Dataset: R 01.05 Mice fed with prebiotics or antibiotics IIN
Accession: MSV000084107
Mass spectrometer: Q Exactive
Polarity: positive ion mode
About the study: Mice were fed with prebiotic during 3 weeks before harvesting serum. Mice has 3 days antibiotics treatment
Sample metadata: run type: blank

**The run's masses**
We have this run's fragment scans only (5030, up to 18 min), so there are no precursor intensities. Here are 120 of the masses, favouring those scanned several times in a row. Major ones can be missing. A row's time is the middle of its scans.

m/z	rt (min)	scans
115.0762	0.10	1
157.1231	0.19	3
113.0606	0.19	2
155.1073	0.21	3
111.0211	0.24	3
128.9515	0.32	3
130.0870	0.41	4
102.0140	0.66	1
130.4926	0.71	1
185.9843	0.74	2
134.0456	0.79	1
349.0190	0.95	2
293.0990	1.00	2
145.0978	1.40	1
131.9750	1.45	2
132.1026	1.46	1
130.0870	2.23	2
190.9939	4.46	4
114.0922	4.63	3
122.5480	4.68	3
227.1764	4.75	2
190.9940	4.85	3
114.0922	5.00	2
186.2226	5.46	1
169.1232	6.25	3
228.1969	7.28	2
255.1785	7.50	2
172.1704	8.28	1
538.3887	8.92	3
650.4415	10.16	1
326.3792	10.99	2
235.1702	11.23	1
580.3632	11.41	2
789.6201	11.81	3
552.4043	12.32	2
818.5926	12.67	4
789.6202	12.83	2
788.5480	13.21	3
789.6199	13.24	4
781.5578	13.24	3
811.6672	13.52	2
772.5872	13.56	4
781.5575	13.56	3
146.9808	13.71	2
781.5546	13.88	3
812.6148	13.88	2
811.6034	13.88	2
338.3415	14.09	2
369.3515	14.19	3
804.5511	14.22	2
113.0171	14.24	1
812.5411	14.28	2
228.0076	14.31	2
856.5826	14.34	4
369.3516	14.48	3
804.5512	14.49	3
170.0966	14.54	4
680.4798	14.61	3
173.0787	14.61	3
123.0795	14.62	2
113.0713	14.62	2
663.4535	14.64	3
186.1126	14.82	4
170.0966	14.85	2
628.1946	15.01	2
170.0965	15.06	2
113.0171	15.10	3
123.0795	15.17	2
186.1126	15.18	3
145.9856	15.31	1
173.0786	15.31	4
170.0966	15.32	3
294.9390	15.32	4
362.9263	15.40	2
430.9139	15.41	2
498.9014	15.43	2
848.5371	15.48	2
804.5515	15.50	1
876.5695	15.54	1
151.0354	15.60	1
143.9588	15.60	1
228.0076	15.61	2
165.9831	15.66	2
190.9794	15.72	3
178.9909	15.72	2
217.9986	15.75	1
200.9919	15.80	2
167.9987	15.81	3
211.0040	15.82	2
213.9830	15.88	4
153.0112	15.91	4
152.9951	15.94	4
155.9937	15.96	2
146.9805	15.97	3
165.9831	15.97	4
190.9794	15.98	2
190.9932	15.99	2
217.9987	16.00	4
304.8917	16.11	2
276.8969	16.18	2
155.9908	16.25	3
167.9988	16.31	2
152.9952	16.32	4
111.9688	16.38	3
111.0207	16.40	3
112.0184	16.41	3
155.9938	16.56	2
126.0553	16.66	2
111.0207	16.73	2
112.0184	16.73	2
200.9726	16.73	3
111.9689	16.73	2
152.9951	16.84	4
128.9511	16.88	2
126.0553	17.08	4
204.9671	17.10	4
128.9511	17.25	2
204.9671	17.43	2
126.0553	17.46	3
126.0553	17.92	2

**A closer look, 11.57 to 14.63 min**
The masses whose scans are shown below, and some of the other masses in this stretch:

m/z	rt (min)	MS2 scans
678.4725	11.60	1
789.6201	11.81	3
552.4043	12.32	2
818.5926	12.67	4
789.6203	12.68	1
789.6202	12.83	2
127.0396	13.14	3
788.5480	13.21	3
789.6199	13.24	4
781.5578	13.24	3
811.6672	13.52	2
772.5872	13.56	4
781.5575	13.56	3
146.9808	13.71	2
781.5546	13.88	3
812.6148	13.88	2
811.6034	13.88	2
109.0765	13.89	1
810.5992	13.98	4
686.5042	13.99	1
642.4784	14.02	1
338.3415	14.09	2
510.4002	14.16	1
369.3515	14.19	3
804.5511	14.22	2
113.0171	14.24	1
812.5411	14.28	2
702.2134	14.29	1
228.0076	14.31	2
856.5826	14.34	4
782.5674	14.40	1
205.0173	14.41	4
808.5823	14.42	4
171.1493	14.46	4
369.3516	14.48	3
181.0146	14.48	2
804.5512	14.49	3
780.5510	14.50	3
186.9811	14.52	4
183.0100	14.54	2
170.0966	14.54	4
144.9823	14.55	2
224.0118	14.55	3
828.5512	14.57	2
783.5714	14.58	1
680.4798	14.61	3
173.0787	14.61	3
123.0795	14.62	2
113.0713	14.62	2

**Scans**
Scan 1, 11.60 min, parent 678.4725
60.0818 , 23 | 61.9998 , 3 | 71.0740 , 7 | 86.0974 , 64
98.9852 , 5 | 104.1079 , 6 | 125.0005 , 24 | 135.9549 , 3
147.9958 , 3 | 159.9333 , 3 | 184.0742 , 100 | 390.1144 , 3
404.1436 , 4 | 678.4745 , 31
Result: Ion C35H69NO9P+, likely [M+H]+ of C35H68NO9P; structure open. Class: Glycerophospholipids.
Peak formulas, by exact mass:
  60.0818: C3H10N+
  86.0974: C5H12N+
  98.9852: H4O4P+
  104.1079: C5H14NO+
  125.0005: C2H6O4P+
  184.0742: C5H15NO4P+
  678.4745: C35H69NO9P+ precursor

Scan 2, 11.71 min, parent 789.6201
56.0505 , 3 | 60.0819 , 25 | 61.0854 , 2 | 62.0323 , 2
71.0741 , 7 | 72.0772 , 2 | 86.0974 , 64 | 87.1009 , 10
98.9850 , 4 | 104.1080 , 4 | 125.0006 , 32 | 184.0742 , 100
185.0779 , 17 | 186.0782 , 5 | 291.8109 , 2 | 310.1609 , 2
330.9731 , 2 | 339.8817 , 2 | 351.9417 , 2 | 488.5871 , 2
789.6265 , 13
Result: Unknown.

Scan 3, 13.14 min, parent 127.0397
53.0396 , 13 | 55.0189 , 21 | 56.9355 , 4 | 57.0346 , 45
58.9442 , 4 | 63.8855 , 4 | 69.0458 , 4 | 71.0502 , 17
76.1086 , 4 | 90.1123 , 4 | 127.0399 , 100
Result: Ion formula probably C6H7O3+.
Peak formulas, by exact mass:
  53.0396: C4H5+
  55.0189: C3H3O+
  57.0346: C3H5O+
  71.0502: C4H7O+
  127.0399: C6H7O3+ precursor

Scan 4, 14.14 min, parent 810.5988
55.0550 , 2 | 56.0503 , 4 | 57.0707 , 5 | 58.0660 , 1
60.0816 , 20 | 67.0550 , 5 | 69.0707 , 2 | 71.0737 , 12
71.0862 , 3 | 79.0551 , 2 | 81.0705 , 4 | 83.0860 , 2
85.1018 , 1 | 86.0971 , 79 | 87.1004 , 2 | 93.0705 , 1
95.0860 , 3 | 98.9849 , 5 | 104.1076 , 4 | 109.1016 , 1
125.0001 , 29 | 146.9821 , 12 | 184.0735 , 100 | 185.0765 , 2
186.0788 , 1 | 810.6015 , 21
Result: Ion formula probably C46H85NO8P+. A better scan would help confirm this.
Peak formulas, by exact mass:
  57.0707: C4H9+
  60.0816: C3H10N+
  67.0550: C5H7+
  81.0705: C6H9+
  86.0971: C5H12N+
  98.9849: H4O4P+
  104.1076: C5H14NO+
  125.0001: C2H6O4P+
  810.6015: C46H85NO8P+ precursor

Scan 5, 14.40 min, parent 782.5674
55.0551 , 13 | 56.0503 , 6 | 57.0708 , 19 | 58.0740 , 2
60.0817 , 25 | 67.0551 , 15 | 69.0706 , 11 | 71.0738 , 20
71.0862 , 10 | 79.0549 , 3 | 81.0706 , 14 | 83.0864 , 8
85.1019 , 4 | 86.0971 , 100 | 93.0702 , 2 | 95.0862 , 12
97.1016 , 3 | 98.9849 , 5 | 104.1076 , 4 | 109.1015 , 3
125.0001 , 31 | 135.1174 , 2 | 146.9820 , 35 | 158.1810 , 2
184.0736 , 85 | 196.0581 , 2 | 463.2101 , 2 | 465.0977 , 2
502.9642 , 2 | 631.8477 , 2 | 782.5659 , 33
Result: Ion C42H82NNaO8P+, likely [M+Na]+ of C42H82NO8P; structure open. Class: Glycerophospholipids.
Peak formulas, by exact mass:
  55.0551: C4H7+
  56.0503: C3H6N+
  57.0708: C4H9+
  60.0817: C3H10N+
  67.0551: C5H7+
  69.0706: C5H9+
  71.0862: C5H11+
  81.0706: C6H9+
  83.0864: C6H11+
  85.1019: C6H13+
  86.0971: C5H12N+
  95.0862: C7H11+
  146.9820: C2H5NaO4P+
  782.5659: C42H82NNaO8P+ precursor

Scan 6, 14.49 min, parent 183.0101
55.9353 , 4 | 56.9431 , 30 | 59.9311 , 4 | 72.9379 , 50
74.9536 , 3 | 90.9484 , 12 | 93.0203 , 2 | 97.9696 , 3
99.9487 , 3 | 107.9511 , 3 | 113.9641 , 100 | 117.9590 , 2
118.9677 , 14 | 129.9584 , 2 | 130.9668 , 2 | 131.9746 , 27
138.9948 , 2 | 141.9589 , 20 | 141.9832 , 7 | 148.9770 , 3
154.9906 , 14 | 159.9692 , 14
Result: Reads as inorganic or metal-containing ion.

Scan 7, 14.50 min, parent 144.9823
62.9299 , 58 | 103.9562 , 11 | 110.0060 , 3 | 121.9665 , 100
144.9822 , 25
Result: Reads as inorganic or metal-containing ion.

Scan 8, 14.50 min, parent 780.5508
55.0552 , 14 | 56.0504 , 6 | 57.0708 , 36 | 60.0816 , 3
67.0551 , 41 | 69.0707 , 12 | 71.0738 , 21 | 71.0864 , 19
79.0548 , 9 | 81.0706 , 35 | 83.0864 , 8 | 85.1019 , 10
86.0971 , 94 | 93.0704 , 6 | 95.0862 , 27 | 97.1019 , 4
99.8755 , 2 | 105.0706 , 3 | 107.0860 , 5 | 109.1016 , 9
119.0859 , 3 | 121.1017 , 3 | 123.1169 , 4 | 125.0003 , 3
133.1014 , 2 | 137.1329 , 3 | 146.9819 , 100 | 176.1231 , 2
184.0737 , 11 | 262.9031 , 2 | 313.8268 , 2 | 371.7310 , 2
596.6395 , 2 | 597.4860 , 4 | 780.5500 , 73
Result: No annotation.

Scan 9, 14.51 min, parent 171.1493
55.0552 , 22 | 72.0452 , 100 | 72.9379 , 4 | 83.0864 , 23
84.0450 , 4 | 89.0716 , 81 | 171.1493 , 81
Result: Ion C9H19N2O+, likely [M+H]+ of C9H18N2O; structure open.
Peak formulas, by exact mass:
  55.0552: C4H7+
  72.0452: C3H6NO+
  83.0864: C6H11+
  89.0716: C3H9N2O+
  171.1493: C9H19N2O+ precursor
Candidates for C9H18N2O [M+H]+, with the chance of each:
  3-Cyclohexyl-1,1-dimethylurea, CN(C)C(=O)NC1CCCCC1: 0.28
  none of these: 0.72

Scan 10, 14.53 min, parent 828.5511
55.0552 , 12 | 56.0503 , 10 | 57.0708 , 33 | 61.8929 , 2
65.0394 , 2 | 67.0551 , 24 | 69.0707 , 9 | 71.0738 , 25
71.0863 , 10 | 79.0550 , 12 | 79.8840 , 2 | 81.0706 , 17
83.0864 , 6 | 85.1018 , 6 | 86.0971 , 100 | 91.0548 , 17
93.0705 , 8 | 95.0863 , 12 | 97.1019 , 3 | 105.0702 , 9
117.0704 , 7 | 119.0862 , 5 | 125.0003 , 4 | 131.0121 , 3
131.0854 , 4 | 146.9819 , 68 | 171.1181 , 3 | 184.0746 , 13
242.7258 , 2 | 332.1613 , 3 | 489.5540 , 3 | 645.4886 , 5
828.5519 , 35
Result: Likely the lipid PC 38:6 (C46H80NO8P, [M+Na]+).
Peak formulas, by exact mass:
  55.0552: C4H7+
  56.0503: C3H6N+
  57.0708: C4H9+
  67.0551: C5H7+
  69.0707: C5H9+
  71.0863: C5H11+
  79.0550: C6H7+
  81.0706: C6H9+
  83.0864: C6H11+
  85.1018: C6H13+
  86.0971: C5H12N+
  91.0548: C7H7+
  93.0705: C7H9+
  95.0863: C7H11+
  105.0702: C8H9+
  117.0704: C9H9+
  119.0862: C9H11+
  828.5519: C46H80NNaO8P+ precursor

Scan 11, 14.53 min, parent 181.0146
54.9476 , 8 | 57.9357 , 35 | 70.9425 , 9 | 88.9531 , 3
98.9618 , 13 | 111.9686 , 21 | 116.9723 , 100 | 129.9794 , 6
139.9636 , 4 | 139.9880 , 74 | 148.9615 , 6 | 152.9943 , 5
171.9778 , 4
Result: Reads as inorganic or metal-containing ion.

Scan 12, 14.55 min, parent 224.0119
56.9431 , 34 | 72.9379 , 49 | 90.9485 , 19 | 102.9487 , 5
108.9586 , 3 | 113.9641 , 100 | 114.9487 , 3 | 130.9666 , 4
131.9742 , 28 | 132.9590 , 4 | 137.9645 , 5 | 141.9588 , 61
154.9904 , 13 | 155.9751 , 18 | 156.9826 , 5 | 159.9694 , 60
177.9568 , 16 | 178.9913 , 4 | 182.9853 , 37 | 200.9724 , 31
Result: Reads as inorganic or metal-containing ion.

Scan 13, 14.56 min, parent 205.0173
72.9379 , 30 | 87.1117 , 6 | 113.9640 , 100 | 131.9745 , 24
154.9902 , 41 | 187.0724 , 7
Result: Reads as inorganic or metal-containing ion.

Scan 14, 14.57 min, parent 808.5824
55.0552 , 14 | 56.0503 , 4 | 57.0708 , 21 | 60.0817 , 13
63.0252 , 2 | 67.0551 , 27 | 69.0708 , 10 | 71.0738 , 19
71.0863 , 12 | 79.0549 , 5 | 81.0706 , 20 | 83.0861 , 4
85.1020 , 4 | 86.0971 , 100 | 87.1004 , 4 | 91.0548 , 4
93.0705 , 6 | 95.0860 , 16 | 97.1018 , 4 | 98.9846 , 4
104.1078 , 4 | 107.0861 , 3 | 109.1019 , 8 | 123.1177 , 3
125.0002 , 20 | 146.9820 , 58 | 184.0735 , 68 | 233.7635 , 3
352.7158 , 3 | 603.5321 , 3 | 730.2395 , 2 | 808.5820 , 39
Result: Ion formula probably C44H84NNaO8P+. Class: Glycerophospholipids.
Peak formulas, by exact mass:
  55.0552: C4H7+
  56.0503: C3H6N+
  57.0708: C4H9+
  60.0817: C3H10N+
  67.0551: C5H7+
  69.0708: C5H9+
  71.0863: C5H11+
  79.0549: C6H7+
  81.0706: C6H9+
  83.0861: C6H11+
  85.1020: C6H13+
  86.0971: C5H12N+
  93.0705: C7H9+
  95.0860: C7H11+
  109.1019: C8H13+
  146.9820: C2H5NaO4P+
  808.5820: C44H84NNaO8P+ precursor

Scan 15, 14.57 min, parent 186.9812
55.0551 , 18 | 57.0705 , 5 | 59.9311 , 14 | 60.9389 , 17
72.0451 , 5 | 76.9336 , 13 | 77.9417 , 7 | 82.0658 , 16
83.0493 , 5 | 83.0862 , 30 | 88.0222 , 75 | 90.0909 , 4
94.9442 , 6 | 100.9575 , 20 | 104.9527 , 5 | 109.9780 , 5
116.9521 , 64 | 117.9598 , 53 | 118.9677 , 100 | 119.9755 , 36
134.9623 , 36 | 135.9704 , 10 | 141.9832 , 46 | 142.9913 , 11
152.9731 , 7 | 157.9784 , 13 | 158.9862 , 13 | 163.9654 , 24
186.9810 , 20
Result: Reads as inorganic or metal-containing ion.

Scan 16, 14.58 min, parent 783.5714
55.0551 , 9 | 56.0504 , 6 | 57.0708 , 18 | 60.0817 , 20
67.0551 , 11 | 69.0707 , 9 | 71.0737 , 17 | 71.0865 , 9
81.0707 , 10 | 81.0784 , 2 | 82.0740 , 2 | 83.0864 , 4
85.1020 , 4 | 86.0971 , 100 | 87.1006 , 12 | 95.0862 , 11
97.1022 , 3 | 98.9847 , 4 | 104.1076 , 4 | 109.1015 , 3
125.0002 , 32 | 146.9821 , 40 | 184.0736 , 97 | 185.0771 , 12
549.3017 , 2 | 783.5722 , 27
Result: Ion formula probably C42H82NNaO8P+. Class: Glycerophospholipids. The selected precursor is its M+1 isotope peak.

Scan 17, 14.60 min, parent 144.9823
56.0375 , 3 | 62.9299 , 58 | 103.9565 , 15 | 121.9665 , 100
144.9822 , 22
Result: Reads as inorganic or metal-containing ion.

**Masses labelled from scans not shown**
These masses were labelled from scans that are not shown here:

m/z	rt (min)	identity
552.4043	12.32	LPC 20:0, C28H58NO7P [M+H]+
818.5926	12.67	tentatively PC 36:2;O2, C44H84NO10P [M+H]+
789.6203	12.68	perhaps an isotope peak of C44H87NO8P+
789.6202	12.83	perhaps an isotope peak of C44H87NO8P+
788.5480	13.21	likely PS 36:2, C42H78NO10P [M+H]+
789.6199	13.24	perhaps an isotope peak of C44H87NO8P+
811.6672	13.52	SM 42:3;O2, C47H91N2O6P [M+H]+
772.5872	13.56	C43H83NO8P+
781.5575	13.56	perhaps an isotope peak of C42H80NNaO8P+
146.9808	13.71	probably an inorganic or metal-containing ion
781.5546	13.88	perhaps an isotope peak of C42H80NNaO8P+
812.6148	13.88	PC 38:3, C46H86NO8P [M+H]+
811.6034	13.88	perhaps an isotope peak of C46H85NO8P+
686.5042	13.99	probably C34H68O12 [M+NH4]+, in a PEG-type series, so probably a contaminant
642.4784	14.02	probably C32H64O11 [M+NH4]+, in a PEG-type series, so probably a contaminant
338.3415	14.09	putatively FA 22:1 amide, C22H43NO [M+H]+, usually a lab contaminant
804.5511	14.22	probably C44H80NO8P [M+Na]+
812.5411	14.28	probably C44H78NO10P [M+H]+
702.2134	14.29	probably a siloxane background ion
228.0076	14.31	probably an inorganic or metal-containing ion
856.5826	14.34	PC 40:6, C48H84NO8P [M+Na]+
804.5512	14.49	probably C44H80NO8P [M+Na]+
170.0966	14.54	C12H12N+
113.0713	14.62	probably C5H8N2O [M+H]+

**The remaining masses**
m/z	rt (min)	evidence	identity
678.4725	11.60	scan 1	probably C35H68NO9P [M+H]+
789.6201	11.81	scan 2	unknown
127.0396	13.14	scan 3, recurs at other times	tentatively C6H7O3+ (perhaps background, or a peak's tail)
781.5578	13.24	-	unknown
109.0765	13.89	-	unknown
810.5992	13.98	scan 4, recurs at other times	tentatively C46H85NO8P+ (perhaps background, or a peak's tail)
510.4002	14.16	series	probably an ethoxylated polymer, one of a series with steps of C2H4O
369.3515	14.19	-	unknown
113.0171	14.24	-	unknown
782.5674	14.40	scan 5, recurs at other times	probably C42H82NO8P [M+Na]+ (perhaps background, or a peak's tail)
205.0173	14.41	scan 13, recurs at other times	probably an inorganic or metal-containing ion (perhaps background, or a peak's tail)
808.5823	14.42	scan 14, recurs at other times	tentatively C44H84NNaO8P+ (perhaps background, or a peak's tail)
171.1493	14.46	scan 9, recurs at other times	probably C9H18N2O [M+H]+ (perhaps background, or a peak's tail)
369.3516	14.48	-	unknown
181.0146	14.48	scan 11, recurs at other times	probably an inorganic or metal-containing ion (perhaps background, or a peak's tail)
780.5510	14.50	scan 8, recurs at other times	unknown (perhaps background, or a peak's tail)
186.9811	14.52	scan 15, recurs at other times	probably an inorganic or metal-containing ion (perhaps background, or a peak's tail)
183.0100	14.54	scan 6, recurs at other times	probably an inorganic or metal-containing ion (perhaps background, or a peak's tail)
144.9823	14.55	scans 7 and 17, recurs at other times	probably an inorganic or metal-containing ion (perhaps background, or a peak's tail)
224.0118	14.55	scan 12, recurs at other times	probably an inorganic or metal-containing ion (perhaps background, or a peak's tail)
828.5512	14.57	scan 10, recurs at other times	likely PC 38:6, C46H80NO8P [M+Na]+ (perhaps background, or a peak's tail)
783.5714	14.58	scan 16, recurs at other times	perhaps an isotope peak of C42H82NNaO8P+ (perhaps background, or a peak's tail)
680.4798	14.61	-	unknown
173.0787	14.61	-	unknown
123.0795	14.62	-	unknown